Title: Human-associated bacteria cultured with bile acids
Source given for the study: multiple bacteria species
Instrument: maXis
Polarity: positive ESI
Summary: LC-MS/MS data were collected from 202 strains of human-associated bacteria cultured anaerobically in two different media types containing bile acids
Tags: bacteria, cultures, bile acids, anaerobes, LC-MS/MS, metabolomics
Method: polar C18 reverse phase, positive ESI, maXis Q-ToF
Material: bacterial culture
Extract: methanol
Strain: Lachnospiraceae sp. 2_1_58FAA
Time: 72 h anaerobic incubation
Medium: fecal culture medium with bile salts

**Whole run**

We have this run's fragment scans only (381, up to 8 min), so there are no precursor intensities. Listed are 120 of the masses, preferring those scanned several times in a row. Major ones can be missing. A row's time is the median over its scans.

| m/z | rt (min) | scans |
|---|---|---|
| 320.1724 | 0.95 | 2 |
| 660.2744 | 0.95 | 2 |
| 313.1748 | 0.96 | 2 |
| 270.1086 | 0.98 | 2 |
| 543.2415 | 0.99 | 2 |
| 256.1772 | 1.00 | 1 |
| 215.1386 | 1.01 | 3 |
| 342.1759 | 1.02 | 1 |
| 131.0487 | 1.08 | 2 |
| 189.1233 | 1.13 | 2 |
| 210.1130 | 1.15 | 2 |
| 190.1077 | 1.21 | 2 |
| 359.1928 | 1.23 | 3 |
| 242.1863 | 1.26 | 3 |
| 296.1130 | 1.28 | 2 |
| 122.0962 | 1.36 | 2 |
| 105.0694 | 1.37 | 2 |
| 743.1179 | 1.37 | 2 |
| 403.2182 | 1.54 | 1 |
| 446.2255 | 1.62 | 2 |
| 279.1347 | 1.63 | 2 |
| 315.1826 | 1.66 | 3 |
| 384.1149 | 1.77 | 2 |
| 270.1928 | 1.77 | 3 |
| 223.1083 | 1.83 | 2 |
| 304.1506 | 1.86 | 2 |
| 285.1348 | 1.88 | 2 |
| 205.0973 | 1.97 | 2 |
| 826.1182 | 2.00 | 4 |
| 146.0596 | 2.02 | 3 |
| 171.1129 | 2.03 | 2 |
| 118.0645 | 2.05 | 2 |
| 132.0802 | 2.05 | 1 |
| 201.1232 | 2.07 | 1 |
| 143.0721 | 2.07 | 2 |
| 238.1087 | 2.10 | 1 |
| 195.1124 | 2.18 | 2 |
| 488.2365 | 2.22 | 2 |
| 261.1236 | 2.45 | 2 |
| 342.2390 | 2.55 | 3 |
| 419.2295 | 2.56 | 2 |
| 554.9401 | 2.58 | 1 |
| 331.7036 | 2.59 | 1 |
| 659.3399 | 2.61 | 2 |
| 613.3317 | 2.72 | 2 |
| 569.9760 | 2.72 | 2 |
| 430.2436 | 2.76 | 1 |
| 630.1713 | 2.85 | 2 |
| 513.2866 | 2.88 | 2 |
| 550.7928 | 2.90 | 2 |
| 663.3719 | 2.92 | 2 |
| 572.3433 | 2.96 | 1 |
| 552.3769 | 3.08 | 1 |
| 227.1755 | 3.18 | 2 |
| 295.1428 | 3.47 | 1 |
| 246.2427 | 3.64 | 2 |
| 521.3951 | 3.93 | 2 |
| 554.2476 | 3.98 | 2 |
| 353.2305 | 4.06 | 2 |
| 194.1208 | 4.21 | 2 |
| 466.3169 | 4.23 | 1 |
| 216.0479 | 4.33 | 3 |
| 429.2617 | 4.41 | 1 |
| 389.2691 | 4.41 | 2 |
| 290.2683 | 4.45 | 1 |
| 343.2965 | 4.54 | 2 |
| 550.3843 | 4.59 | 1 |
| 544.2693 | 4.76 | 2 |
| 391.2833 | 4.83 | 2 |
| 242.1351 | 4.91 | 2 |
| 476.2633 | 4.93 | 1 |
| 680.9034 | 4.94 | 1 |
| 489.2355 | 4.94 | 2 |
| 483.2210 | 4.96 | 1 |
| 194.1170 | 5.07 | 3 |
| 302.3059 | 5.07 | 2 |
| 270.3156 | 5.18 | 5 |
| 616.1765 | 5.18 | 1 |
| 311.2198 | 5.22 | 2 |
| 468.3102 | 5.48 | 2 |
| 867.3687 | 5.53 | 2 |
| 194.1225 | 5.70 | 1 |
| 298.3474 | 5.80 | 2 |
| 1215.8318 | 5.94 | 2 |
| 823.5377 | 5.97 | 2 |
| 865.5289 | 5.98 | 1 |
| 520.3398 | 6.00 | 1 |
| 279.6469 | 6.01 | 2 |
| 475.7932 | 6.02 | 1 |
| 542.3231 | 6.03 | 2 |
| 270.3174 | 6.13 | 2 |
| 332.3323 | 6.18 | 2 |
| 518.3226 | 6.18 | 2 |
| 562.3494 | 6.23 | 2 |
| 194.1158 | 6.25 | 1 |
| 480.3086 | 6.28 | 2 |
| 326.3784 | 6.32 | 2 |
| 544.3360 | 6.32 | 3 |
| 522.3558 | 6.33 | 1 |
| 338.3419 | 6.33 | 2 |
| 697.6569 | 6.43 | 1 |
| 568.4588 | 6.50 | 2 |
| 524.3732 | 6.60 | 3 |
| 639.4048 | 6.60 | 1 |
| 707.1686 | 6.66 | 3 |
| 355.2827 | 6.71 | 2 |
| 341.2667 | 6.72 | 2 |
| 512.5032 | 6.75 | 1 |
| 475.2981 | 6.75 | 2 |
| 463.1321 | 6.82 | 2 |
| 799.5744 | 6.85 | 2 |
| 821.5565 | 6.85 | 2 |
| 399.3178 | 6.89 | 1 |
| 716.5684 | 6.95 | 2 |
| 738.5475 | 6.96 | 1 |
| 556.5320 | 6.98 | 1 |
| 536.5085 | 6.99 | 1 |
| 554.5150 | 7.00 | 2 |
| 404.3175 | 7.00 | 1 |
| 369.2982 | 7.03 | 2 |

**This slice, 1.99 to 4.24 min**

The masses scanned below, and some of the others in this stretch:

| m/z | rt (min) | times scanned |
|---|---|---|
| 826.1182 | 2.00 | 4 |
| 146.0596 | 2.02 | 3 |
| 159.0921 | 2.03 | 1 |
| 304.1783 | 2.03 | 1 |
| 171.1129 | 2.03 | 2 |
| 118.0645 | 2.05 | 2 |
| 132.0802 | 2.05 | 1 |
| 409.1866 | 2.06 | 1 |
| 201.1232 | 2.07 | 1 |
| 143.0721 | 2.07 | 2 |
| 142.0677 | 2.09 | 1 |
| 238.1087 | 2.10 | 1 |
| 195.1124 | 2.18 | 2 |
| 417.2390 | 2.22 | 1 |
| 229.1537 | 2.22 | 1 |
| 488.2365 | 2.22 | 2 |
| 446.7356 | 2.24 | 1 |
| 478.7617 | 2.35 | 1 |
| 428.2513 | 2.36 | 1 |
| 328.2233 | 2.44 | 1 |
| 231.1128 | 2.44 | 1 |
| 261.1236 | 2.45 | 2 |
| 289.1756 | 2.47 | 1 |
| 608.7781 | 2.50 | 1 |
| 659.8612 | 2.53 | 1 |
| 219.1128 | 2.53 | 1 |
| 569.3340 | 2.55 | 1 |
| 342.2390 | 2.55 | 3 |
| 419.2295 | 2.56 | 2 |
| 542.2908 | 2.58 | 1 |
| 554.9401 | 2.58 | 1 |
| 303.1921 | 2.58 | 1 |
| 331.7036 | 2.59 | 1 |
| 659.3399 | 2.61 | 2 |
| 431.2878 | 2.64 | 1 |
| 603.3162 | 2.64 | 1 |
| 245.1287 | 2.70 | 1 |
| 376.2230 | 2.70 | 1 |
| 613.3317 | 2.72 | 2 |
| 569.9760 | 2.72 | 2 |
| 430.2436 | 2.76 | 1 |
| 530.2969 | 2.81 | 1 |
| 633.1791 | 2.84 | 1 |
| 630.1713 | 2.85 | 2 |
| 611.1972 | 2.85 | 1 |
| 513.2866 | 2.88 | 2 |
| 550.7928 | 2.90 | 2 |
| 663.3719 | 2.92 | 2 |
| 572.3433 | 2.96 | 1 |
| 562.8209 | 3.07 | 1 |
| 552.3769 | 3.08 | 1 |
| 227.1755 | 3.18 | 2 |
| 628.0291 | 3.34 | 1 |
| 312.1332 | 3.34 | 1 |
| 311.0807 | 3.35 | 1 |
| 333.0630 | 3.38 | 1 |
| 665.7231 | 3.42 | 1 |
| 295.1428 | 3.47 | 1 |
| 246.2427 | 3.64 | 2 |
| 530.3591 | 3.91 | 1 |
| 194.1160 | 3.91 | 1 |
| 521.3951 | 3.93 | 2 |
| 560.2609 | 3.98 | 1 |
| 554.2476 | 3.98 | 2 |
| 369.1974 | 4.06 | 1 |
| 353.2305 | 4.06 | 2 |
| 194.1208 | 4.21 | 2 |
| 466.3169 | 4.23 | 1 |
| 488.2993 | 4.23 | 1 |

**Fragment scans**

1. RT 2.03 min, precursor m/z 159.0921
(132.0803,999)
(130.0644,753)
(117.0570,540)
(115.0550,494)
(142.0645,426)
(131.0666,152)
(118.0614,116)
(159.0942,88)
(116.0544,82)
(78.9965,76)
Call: Ion C10H11N2+, likely [M+H]+ of C10H10N2; structure open. A better scan would help confirm this.
Annotated peaks:
117.0570 C8H7N+•
130.0644 C9H8N+ (CH3N lost)
132.0803 C9H10N+ (HCN lost)
142.0645 C10H8N+ (NH3 lost)
Possible structures for C10H10N2 [M+H]+ (probability):
1,2,3,4-tetrahydropyrrolo[2,3-b]indole, c1ccc2c3c([nH]c2c1)NCC3 (26%)
4-(1H-pyridin-4-ylidene)-1H-pyridine, C1=CC(=C2C=CNC=C2)C=CN1 (6%)
3-(aziridin-2-yl)-1H-indole, c1ccc2c(C3CN3)c[nH]c2c1 (4%)
1,2,3,4-tetrahydropyrrolo[3,4-b]indole, c1ccc2c3c([nH]c2c1)CNC3 (4%)
2-(1H-indol-3-yl)ethanimine, N=CCc1c[nH]c2ccccc12 (3%)
something else (57%)

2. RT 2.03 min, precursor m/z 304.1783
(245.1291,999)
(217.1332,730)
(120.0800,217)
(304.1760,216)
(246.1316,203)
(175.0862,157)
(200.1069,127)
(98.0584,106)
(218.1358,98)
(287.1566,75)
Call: Ion formula C15H22N5O2+; adduct and structure open. Class: Carboxylic acids and derivatives.
Annotated peaks:
120.0800 C8H10N+ (C7H12N4O2 lost)
175.0862 C10H11N2O+ (C5H11N3O lost)
200.1069 C13H14NO+ (C2H8N4O lost)
217.1332 C13H17N2O+ (C2H5N3O lost)
304.1760 precursor

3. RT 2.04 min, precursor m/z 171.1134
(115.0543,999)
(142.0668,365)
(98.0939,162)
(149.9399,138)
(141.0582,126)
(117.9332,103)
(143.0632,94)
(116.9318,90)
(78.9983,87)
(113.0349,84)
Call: Ion formula C8H15N2O2+; adduct and structure open. A better scan would help confirm this. Some main peaks are unassigned, so the spectrum may be mixed.

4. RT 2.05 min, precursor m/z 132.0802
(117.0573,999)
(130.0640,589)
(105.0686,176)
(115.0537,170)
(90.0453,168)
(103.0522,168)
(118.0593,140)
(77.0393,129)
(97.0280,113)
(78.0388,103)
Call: Losses from the precursor: NH3 to 115.0537, HCN to 105.0686. Fragments with one fitting formula: 115.0537 C9H7+.

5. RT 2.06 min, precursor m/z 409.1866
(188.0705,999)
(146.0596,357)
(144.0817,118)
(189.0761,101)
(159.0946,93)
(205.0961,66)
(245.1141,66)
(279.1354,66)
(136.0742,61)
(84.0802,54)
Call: Ion formula C22H25N4O4+; adduct and structure open.
Annotated peaks:
84.0802 C5H10N+
146.0596 C9H8NO+
188.0705 C11H10NO2+
205.0961 C11H13N2O2+

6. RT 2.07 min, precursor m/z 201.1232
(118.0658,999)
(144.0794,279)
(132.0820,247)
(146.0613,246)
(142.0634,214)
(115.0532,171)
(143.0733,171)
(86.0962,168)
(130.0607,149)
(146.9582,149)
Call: Best ion formula, uncertain: C9H17N2O3+. A better scan would help confirm this.

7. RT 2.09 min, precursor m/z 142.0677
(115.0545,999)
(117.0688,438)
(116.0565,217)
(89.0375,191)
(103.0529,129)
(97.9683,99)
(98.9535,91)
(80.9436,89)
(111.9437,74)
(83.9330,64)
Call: Unknown.

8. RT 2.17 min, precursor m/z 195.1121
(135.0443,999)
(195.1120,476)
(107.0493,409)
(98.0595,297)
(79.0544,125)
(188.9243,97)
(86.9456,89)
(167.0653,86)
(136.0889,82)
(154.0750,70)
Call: Ion C10H15N2O2+, likely [M+H]+ of C10H14N2O2; structure open. A better scan would help confirm this.
Annotated peaks:
79.0544 C6H7+ (C4H8N2O2 lost)
98.0595 C5H8NO+ (C5H7NO lost)
107.0493 C7H7O+ (C3H8N2O lost)
135.0443 C8H7O2+ (C2H8N2 lost)
195.1120 precursor

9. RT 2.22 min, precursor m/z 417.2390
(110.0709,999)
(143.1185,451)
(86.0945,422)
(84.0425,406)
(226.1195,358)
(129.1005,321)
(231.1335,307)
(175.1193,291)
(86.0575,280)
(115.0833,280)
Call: Fragments with one fitting formula: 110.0709 C5H8N3+. Commonly read as 110.0709 (histidine immonium), though other structures fit.

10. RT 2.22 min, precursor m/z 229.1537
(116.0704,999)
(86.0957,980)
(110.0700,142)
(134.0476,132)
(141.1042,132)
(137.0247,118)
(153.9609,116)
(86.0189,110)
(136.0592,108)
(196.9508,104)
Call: Ion C11H21N2O3+, likely [M+H]+ of C11H20N2O3; structure open. Class: Carboxylic acids and derivatives. A better scan would help confirm this.
Annotated peaks:
86.0957 C5H12N+ (C6H9NO3 lost)
116.0704 C5H10NO2+ (C6H11NO lost)

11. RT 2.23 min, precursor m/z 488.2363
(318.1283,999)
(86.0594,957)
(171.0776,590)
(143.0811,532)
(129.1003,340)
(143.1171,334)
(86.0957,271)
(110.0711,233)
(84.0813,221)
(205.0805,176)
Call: Ion C20H34N5O9+, likely [M+H]+ of C20H33N5O9; structure open.
Annotated peaks:
84.0813 C5H10N+
86.0594 C4H8NO+
86.0957 C5H12N+
110.0711 C5H8N3+
143.0811 C6H11N2O2+
143.1171 C7H15N2O+
205.0805 C7H13N2O5+
318.1283 C12H20N3O7+ (C8H14N2O2 lost)
Possible structures for C20H33N5O9 [M+H]+ (probability):
CC(C)CC(NC(=O)CN)C(=O)N1CC(O)CC1C(=O)NCC(=O)NC(CCC(=O)O)C(=O)O (25%)
CCC(C)C(NC(=O)CN)C(=O)N1CC(O)CC1C(=O)NCC(=O)NC(CCC(=O)O)C(=O)O (in silico) (3%)
something else (72%)

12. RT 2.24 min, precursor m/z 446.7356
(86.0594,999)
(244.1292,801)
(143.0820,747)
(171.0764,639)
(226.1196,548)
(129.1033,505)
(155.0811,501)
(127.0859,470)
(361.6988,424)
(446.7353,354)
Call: Fragments with one fitting formula: 171.0764 C7H11N2O3+, 155.0811 C7H11N2O2+, 127.0859 C6H11N2O+, 86.0594 C4H8NO+.

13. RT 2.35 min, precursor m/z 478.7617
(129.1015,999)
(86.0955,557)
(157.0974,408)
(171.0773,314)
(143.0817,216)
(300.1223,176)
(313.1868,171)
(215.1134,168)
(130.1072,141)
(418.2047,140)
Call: Fragments with one fitting formula: 143.0817 C6H11N2O2+.

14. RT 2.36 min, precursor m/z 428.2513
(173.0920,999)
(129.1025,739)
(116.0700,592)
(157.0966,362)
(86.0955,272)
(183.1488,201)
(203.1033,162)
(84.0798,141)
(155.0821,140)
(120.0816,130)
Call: Ion C19H34N5O6+, likely [M+H]+ of C19H33N5O6; structure open.
Annotated peaks:
84.0798 C5H10N+
86.0955 C5H12N+
116.0700 C5H10NO2+
129.1025 C6H13N2O+
157.0966 C7H13N2O2+
173.0920 C7H13N2O3+
183.1488 C10H19N2O+
Possible structures for C19H33N5O6 [M+H]+ (probability):
CC(C)C(NC(=O)CN)C(=O)NC(C(=O)NCC(=O)N1CCCC1C(=O)O)C(C)C (in silico) (10%)
something else (90%)

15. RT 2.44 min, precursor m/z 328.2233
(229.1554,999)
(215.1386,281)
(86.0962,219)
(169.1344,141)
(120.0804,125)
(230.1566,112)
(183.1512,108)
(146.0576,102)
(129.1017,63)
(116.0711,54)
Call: Ion formula C16H30N3O4+; adduct and structure open. A better scan would help confirm this.

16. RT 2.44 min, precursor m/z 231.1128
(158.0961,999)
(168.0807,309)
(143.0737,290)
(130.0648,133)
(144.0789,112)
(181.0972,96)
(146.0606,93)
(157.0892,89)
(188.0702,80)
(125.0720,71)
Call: [M+H]+ of C13H14N2O2, probably Tetrahydroharman-3-carboxylic acid, CC1NC(C(=O)O)Cc2c1[nH]c1ccccc21. Class: Harmala alkaloids.
Annotated peaks:
130.0648 C9H8N+ indolylmethyl (quinolinium)
146.0606 C9H8NO+ (C4H7NO lost)
158.0961 C11H12N+ (C2H3NO2 lost)
168.0807 C12H10N+ (CH5NO2 lost)
181.0972 C9H13N2O2+ (C4H2 lost)
188.0702 C11H10NO2+ (C2H5N lost)
Possible structures for C13H14N2O2 [M+H]+ (probability):
Tetrahydroharman-3-carboxylic acid, CC1NC(C(=O)O)Cc2c1[nH]c1ccccc21 (71%)
CC1c2c([nH]c3ccccc23)CNC1C(=O)O (4%)
something else (25%)

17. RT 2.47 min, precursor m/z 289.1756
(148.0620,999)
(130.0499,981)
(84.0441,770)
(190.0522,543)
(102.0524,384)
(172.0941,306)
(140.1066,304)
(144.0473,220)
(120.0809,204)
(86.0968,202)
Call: Tentatively 2-(8-aminooctanoylamino)pentanedioic acid, NCCCCCCCC(=O)NC(CCC(=O)O)C(=O)O or a related isomer (C13H24N2O5, [M+H]+).
Annotated peaks:
84.0441 C4H6NO+
86.0968 C5H12N+
120.0809 C8H10N+
130.0499 C5H8NO3+ (C8H17NO2 lost)
140.1066 C8H14NO+ (C5H11NO4 lost)
148.0620 C8H8N2O+•
Possible structures for C13H24N2O5 [M+H]+ (probability):
2-(8-aminooctanoylamino)pentanedioic acid, NCCCCCCCC(=O)NC(CCC(=O)O)C(=O)O (23%)
2-(heptan-2-ylcarbamoylamino)pentanedioic acid, CCCCCC(C)NC(=O)NC(CCC(=O)O)C(=O)O (3%)
something else (74%)

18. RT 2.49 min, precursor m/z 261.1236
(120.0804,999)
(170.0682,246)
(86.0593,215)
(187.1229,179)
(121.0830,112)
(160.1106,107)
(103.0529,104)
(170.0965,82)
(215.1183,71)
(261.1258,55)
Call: [M+H]+ of C14H16N2O3; best candidate, uncertain: cyclo(Phe-4-Hyp), O=C1C(Cc2ccccc2)N=C(O)C2CC(O)CN12. Class: Carboxylic acids and derivatives.
Annotated peaks:
86.0593 C4H8NO+ (C10H9NO2 lost)
120.0804 C8H10N+ (C6H7NO3 lost)
160.1106 C11H14N+ (C3H3NO3 lost)
170.0682 C7H10N2O3+•
170.0965 C12H12N+ (C2H5NO3 lost)
187.1229 C12H15N2+ (C2H2O3 lost)
Possible structures for C14H16N2O3 [M+H]+ (probability):
cyclo(Phe-4-Hyp), O=C1C(Cc2ccccc2)N=C(O)C2CC(O)CN12 (54%)
cyclo(-L-Phe-D-6-Hyp), O=C1C(Cc2ccccc2)N=C(O)C2(O)CCCN12 (12%)
3S-hydroxylcyclo(S-Pro-S-Phe), O=C1NC(Cc2ccccc2)C(=O)N2C(O)CCC12 (7%)
O=C1NC(Cc2ccccc2)C(=O)N2CCC(O)C12 (4%)
something else (23%)

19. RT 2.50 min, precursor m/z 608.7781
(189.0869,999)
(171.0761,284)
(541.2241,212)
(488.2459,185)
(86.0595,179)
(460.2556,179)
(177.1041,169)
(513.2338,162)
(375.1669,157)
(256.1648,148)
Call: Fragments with one fitting formula: 171.0761 C7H11N2O3+, 86.0595 C4H8NO+.

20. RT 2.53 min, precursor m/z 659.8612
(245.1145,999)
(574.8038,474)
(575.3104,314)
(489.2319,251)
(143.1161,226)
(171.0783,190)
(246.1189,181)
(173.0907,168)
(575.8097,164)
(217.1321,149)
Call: Unassigned.

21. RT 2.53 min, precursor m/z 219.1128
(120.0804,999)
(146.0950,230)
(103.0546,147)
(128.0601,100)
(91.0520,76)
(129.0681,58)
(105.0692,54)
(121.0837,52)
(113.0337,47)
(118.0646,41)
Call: Ion C12H15N2O2+, likely [M+H]+ of C12H14N2O2; structure open. Class: Carboxylic acids and derivatives. A better scan would help confirm this.
Annotated peaks:
103.0546 C8H7+ (C4H8N2O2 lost)
105.0692 C8H9+ (C4H6N2O2 lost)
113.0337 C4H5N2O2+ (C8H10 lost)
118.0646 C8H8N+ (C4H7NO2 lost)
120.0804 C8H10N+ (C4H5NO2 lost)
146.0950 C10H12N+ (C2H3NO2 lost)
Possible structures for C12H14N2O2 [M+H]+ (probability):
Cyclo(L-Phe-Ala), CC1NC(=O)C(Cc2ccccc2)NC1=O (23%)
something else (77%)

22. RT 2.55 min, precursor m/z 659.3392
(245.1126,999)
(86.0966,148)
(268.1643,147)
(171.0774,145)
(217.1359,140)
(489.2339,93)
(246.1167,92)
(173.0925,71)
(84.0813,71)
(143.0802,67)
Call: Ion C32H47N6O9+, likely [M+H]+ of C32H46N6O9; structure open. A better scan would help confirm this.
Annotated peaks:
84.0813 C5H10N+
86.0966 C5H12N+
143.0802 C6H11N2O2+
173.0925 C7H13N2O3+
245.1126 C10H17N2O5+
268.1643 C13H22N3O3+
489.2339 C24H33N4O7+ (C8H14N2O2 lost)
Possible structures for C32H46N6O9 [M+H]+ (probability):
CC(N)C(=O)N1CCCC1C(=O)NC(Cc1ccccc1)C(=O)N1CCCC1C(=O)NC(CCC(=O)O)C(=O)NC(C(=O)O)C(C)C (in silico) (17%)
something else (83%)

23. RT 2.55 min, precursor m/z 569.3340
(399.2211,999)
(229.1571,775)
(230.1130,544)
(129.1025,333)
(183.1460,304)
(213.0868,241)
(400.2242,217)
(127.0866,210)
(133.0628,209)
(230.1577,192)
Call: Fragments with one fitting formula: 129.1025 C6H13N2O+, 127.0866 C6H11N2O+.

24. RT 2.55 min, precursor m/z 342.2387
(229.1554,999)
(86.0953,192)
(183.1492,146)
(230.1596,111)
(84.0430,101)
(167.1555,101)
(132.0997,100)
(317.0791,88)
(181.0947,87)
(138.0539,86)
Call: Ion C17H32N3O4+, likely [M+H]+ of C17H31N3O4; structure open.

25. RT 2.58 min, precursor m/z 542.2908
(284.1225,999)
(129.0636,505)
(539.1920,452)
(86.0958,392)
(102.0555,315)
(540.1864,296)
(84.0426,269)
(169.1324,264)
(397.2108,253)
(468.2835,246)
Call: Fragments with one fitting formula: 86.0958 C5H12N+. Commonly read as 86.0958 (leucine or isoleucine immonium), though other structures fit.

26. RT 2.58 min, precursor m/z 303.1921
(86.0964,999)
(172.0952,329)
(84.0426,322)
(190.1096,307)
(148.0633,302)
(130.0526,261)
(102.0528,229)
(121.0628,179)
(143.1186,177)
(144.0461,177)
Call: Best ion formula, uncertain: C14H27N2O5+. A better scan would help confirm this.

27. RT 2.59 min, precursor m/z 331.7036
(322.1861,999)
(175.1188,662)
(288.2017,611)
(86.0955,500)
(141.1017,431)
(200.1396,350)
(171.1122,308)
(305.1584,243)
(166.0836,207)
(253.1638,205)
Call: No annotation.

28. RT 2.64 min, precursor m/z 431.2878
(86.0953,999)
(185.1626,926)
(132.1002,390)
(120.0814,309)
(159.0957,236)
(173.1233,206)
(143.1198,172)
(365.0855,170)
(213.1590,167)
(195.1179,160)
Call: Best ion formula, uncertain: C20H39N4O6+. A better scan would help confirm this.

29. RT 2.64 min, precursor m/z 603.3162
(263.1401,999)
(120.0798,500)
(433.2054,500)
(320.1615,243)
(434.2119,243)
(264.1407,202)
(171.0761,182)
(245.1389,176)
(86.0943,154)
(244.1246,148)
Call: Ion C29H43N6O8+, likely [M+H]+ of C29H42N6O8; structure open. Class: Carboxylic acids and derivatives. A better scan would help confirm this.
Annotated peaks:
120.0798 C8H10N+
171.0761 C7H11N2O3+
244.1246 C5H18N5O6+
245.1389 C13H17N4O+
263.1401 C17H17N3+•
433.2054 C21H29N4O6+ (C8H14N2O2 lost)
434.2119 C16H30N6O8+•

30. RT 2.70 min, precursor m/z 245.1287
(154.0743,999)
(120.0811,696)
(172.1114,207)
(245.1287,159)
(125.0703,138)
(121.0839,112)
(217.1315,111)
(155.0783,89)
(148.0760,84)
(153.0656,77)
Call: Ion formula C14H17N2O2+; adduct and structure open. A better scan would help confirm this.

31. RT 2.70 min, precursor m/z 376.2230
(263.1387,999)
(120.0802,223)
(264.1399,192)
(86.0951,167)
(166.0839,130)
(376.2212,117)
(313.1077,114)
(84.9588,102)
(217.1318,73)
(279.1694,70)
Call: Ion C20H30N3O4+, likely [M+H]+ of C20H29N3O4; structure open. Class: Carboxylic acids and derivatives.
Annotated peaks:
120.0802 C8H10N+
263.1387 C14H19N2O3+ (C6H11NO lost)
279.1694 C15H23N2O3+ (C5H7NO lost)
376.2212 precursor
Possible structures for C20H29N3O4 [M+H]+ (probability):
Ile-Pro-Phe, CCC(C)C(N)C(=O)N1CCCC1C(=O)NC(Cc1ccccc1)C(=O)O (23%)
Leu-Pro-Phe, CC(C)CC(N)C(=O)N1CCCC1C(=O)NC(Cc1ccccc1)C(=O)O (16%)
Ile-Phe-Pro, CCC(C)C(N)C(=O)NC(Cc1ccccc1)C(=O)N1CCCC1C(=O)O (11%)
CC(C)CC(N)C(=O)N1CCC(C(=O)NC(C(=O)O)c2ccccc2)CC1 (6%)
Leu-Phe-Pro, CC(C)CC(N)C(=O)NC(Cc1ccccc1)C(=O)N1CCCC1C(=O)O (6%)
something else (38%)

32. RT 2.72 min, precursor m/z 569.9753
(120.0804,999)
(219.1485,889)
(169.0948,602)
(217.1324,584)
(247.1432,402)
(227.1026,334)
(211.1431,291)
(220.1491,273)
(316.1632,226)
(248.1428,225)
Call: Fragments with one fitting formula: 120.0804 C8H10N+. Commonly read as 120.0804 (phenylalanine immonium), though other structures fit.

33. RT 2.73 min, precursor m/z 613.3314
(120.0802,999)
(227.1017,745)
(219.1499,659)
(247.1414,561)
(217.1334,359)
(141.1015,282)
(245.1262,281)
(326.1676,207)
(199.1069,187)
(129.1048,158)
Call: Fragments with one fitting formula: 141.1015 C7H13N2O+, 120.0802 C8H10N+. Commonly read as 120.0802 (phenylalanine immonium), though other structures fit.

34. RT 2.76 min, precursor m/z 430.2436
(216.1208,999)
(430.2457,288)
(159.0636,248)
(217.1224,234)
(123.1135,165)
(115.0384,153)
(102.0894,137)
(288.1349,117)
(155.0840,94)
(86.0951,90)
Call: Best ion formula, uncertain: C21H36NO8+. Some main peaks are unassigned, so the spectrum may be mixed.

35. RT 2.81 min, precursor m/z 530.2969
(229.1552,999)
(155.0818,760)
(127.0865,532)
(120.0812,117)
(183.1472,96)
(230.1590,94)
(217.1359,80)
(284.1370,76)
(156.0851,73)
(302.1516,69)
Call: Ion C27H40N5O6+, likely [M+H]+ of C27H39N5O6; structure open.
Annotated peaks:
120.0812 C8H10N+
127.0865 C6H11N2O+
155.0818 C7H11N2O2+
Possible structures for C27H39N5O6 [M+H]+ (probability):
CCC(C)C(NC(=O)C1CCCN1C(=O)C(Cc1ccccc1)NC(=O)C1CCCN1C(=O)CN)C(=O)O (49%)
CC(C)CC(NC(=O)C1CCCN1C(=O)C(Cc1ccccc1)NC(=O)C1CCCN1C(=O)CN)C(=O)O (21%)
something else (30%)

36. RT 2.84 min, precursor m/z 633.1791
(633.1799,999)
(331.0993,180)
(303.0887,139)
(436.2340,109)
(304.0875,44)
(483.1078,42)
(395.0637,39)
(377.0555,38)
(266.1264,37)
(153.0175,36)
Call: [M+Na]+ of C28H34O15: Hesperidin, COc1ccc(C2CC(=O)c3c(O)cc(OC4OC(COC5OC(C)C(O)C(O)C5O)C(O)C(O)C4O)cc3O2)cc1O, or an isomer much like it.
Annotated peaks:
153.0175 C7H5O4+
266.1264 C16H19NaO2+•
304.0875 C23H12O+•
331.0993 C12H20NaO9+
377.0555 C10H17O15+
483.1078 C19H24NaO13+ (C9H10O2 lost)
633.1799 precursor
Possible structures for C28H34O15 [M+Na]+ (probability):
Hesperidin, COc1ccc(C2CC(=O)c3c(O)cc(OC4OC(COC5OC(C)C(O)C(O)C5O)C(O)C(O)C4O)cc3O2)cc1O (48%)
Clematin, COc1cc(C2CC(=O)c3c(O)cc(OC4OC(COC5OC(C)C(O)C(O)C5O)C(O)C(O)C4O)cc3O2)ccc1O (7%)
COc1cc(C2CC(=O)c3c(O)cc(OC4OC(CO)C(O)C(O)C4OC4OC(C)C(O)C(O)C4O)cc3O2)ccc1O (4%)
Neohesperidin, COc1ccc(C2CC(=O)c3c(O)cc(OC4OC(CO)C(O)C(O)C4OC4OC(C)C(O)C(O)C4O)cc3O2)cc1O (3%)
something else (38%)

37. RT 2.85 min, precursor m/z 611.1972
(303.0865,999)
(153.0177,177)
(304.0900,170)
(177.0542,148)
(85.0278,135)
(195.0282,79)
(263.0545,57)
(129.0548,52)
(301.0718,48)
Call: Elutes with scan 36, and the two masses fit one molecule, C28H34O15, as [M+Na]+ there and [M+H]+ here. Tentatively Hesperidin, COc1ccc(C2CC(=O)c3c(O)cc(OC4OC(COC5OC(C)C(O)C(O)C5O)C(O)C(O)C4O)cc3O2)cc1O or a related isomer (C28H34O15, [M+H]+). Class: Flavonoids.
Annotated peaks:
85.0278 C4H5O2+
129.0548 C6H9O3+
153.0177 C7H5O4+
177.0542 C10H9O3+
195.0282 C9H7O5+
263.0545 C13H11O6+
303.0865 C16H15O6+

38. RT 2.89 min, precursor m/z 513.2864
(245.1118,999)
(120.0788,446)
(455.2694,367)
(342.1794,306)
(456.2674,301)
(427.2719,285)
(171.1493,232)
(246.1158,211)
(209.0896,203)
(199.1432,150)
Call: Fragments with one fitting formula: 171.1493 C9H19N2O+.

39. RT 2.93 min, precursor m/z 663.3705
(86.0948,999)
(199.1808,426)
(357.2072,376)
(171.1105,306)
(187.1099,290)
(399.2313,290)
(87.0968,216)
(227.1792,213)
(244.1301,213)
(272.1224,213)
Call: Ion C32H51N6O9+, likely [M+H]+ of C32H50N6O9; structure open. A better scan would help confirm this.
Annotated peaks:
187.1099 C11H13N3+•
199.1808 C11H23N2O+
227.1792 C17H23+
272.1224 C11H18N3O5+

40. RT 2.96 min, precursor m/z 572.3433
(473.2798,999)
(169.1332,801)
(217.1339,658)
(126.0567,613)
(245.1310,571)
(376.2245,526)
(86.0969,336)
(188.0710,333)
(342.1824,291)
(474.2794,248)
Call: Best ion formula, uncertain: C30H46N5O6+. A better scan would help confirm this.
Annotated peaks:
86.0969 C5H12N+
169.1332 C9H17N2O+
188.0710 C11H10NO2+
245.1310 C19H17+
342.1824 C21H26O4+•

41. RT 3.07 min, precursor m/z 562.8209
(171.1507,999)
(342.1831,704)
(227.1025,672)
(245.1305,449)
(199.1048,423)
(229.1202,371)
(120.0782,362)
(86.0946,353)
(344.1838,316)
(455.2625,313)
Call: Unassigned.

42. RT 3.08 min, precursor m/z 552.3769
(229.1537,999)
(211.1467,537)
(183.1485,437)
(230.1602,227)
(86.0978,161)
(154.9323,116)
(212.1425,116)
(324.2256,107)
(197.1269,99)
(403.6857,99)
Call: Best ion formula, uncertain: C28H50N5O6+.
Annotated peaks:
183.1485 C10H19N2O+
211.1467 C16H19+
212.1425 C15H18N+
229.1537 C11H21N2O3+
230.1602 C9H20N5O2+
Possible structures for C28H49N5O6 [M+H]+ (probability):
CCC(C)C(N)C(=O)N1CCCC1C(=O)NC(C(=O)N1CCCC1C(=O)NC(C(=O)O)C(C)CC)C(C)CC (in silico) (12%)
something else (88%)

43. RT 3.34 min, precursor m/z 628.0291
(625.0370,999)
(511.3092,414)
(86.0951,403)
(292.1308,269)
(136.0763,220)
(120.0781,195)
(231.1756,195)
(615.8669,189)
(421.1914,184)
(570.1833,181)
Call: Unknown.

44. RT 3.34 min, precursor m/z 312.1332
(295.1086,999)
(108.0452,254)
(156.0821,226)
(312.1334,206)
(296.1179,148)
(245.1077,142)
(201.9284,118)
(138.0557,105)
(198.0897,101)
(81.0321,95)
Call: Ion formula C17H18N3O3+; adduct and structure open. A better scan would help confirm this.

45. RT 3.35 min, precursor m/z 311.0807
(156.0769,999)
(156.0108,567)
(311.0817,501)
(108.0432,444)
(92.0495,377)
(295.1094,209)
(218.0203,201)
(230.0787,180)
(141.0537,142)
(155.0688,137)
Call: Level 3: C12H14N4O4S | [M+H]+ | Sulfadimethoxine or isomer | COc1cc(NS(=O)(=O)c2ccc(N)cc2)nc(OC)n1 Alternative with the same formula: Sulfadoxine (COc1ncnc(NS(=O)(=O)c2ccc(N)cc2)c1OC). Belongs to Benzenoids / Benzene and substituted derivatives.
Annotated peaks:
92.0495 C6H6N+
108.0432 C6H6NO+
141.0537 C7H9O3+ (C5H6N4OS lost)
155.0688 C6H9N3O2+•
156.0108 C6H6NO2S+ (C6H9N3O2 lost)
156.0769 C6H10N3O2+ (C6H5NO2S lost)
230.0787 C11H10N4O2+•
311.0817 precursor

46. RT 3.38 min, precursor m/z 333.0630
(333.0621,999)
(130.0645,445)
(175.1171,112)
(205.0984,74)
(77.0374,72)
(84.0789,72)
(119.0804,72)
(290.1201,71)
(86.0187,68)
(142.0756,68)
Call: Elutes with scan 45, and together they fit one molecule, C12H14N4O4S, as [M+H]+ there and [M+Na]+ here. The ion is then C12H14N4NaO4S+.

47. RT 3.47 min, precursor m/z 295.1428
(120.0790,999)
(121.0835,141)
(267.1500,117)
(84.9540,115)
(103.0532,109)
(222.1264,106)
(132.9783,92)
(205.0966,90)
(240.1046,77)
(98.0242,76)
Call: Best ion formula, uncertain: C18H19N2O2+. A better scan would help confirm this. Some main peaks are unassigned, so the spectrum may be mixed.

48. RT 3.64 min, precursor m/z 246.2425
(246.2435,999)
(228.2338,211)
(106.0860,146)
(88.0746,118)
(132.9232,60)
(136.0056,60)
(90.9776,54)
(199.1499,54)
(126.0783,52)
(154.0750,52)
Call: Best ion formula, uncertain: C14H32NO2+.

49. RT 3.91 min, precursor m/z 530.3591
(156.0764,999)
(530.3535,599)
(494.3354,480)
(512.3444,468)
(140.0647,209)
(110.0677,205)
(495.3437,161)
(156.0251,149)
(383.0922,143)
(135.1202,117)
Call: Losses from the precursor: 2 H2O to 494.3354. Fragments with one fitting formula: 156.0764 C6H10N3O2+.

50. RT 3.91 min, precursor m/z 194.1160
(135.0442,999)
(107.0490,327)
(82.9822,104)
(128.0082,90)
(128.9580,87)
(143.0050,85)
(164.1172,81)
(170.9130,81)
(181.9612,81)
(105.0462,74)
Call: Fragments with one fitting formula: 164.1172 C9H14N3+, 107.0490 C7H7O+.

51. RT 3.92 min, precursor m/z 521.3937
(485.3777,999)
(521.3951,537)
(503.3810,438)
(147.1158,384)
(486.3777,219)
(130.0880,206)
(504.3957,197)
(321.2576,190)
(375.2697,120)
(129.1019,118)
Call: Best ion formula, uncertain: C30H53N2O5+.

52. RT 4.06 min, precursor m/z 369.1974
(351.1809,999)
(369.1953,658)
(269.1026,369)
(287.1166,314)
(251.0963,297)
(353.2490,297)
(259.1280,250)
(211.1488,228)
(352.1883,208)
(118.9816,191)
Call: Unassigned.

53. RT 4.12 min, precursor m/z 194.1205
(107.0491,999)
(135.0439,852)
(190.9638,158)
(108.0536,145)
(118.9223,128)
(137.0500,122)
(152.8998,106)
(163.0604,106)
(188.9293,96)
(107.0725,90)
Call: No annotation.

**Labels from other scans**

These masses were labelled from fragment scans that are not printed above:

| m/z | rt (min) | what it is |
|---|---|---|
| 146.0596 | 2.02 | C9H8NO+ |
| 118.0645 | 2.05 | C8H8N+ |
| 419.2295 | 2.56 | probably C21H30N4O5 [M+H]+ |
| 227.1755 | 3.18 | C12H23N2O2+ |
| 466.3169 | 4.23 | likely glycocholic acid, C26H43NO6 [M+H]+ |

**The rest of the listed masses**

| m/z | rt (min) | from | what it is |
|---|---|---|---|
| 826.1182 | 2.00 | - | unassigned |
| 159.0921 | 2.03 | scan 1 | probably C10H10N2 [M+H]+ |
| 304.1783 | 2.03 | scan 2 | C15H22N5O2+ |
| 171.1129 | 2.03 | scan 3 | probably C8H15N2O2+ (the spectrum may be mixed) |
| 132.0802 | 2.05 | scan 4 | unassigned |
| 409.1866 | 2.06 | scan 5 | C22H25N4O4+ |
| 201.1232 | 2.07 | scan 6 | tentatively C9H17N2O3+ |
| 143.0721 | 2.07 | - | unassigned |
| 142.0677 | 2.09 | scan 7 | unassigned |
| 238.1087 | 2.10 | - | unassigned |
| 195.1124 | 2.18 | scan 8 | probably C10H14N2O2 [M+H]+ |
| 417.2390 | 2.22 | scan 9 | unassigned |
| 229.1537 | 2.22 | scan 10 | probably C11H20N2O3 [M+H]+ |
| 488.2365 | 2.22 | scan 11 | probably C20H33N5O9 [M+H]+ |
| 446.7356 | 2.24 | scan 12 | unassigned |
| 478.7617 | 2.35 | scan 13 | unassigned |
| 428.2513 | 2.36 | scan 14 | probably C19H33N5O6 [M+H]+ |
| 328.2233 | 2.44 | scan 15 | probably C16H30N3O4+ |
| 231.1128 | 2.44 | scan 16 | likely Tetrahydroharman-3-carboxylic acid, C13H14N2O2 [M+H]+ |
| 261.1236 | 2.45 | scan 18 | tentatively cyclo(Phe-4-Hyp), C14H16N2O3 [M+H]+ |
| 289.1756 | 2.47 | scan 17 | tentatively 2-(8-aminooctanoylamino)pentanedioic acid or an isomer, C13H24N2O5 [M+H]+ |
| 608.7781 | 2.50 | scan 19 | unassigned |
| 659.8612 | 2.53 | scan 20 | unassigned |
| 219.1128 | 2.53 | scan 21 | probably C12H14N2O2 [M+H]+ |
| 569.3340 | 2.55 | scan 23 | unassigned |
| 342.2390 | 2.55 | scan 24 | probably C17H31N3O4 [M+H]+ |
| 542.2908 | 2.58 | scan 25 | unassigned |
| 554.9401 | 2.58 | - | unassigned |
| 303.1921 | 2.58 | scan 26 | tentatively C14H27N2O5+ |
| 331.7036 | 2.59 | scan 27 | unassigned |
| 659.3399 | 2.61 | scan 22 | probably C32H46N6O9 [M+H]+ |
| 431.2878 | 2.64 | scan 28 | tentatively C20H39N4O6+ |
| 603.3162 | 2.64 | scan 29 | probably C29H42N6O8 [M+H]+ |
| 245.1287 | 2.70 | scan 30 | probably C14H17N2O2+ |
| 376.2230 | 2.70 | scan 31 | probably C20H29N3O4 [M+H]+ |
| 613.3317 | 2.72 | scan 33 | unassigned |
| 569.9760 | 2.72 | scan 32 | unassigned |
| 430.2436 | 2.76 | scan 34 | tentatively C21H36NO8+ (the spectrum may be mixed) |
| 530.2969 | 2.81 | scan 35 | probably C27H39N5O6 [M+H]+ |
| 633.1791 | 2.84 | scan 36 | Hesperidin or an isomer, C28H34O15 [M+Na]+ |
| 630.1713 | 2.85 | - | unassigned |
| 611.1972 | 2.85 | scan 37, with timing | probably [M+H]+ of the molecule that gives 633.1791 (Hesperidin or an isomer) |
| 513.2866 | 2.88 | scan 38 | unassigned |
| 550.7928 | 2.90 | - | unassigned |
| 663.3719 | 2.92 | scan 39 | probably C32H50N6O9 [M+H]+ |
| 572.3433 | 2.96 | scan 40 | tentatively C30H46N5O6+ |
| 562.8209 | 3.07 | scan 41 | unassigned |
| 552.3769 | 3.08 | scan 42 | tentatively C28H50N5O6+ |
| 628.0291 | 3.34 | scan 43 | unassigned |
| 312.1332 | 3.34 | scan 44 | probably C17H18N3O3+ |
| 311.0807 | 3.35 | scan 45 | tentatively Sulfadimethoxine or an isomer, C12H14N4O4S [M+H]+, often an added standard |
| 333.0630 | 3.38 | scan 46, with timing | probably [M+Na]+ of the molecule that gives 311.0807 (tentatively Sulfadimethoxine or an isomer), often an added standard |
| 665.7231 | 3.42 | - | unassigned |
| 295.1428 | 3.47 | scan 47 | tentatively C18H19N2O2+ (the spectrum may be mixed) |
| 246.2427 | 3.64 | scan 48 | tentatively C14H32NO2+ |
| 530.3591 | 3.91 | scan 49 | unassigned |
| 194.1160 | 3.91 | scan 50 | unassigned |
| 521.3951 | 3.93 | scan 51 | tentatively C30H53N2O5+ |
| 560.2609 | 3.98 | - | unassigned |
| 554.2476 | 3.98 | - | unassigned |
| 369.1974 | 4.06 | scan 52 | unassigned |
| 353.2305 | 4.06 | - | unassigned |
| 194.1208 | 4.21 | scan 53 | unassigned |
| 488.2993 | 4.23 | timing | probably [M+Na]+ of the molecule that gives 466.3169 (likely glycocholic acid) |

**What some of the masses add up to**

- At 2.84 min, 2 masses probably come from one molecule, Hesperidin or an isomer (C28H34O15): 633.1791 [M+Na]+ and 611.1972 [M+H]+.
- At 3.35 min, 2 masses probably come from one molecule, tentatively Sulfadimethoxine or an isomer (C12H14N4O4S), often an added standard: 311.0807 [M+H]+ and 333.0630 [M+Na]+.
- At 4.23 min, 2 masses probably come from one molecule, likely glycocholic acid (C26H43NO6): 466.3169 [M+H]+ and 488.2993 [M+Na]+.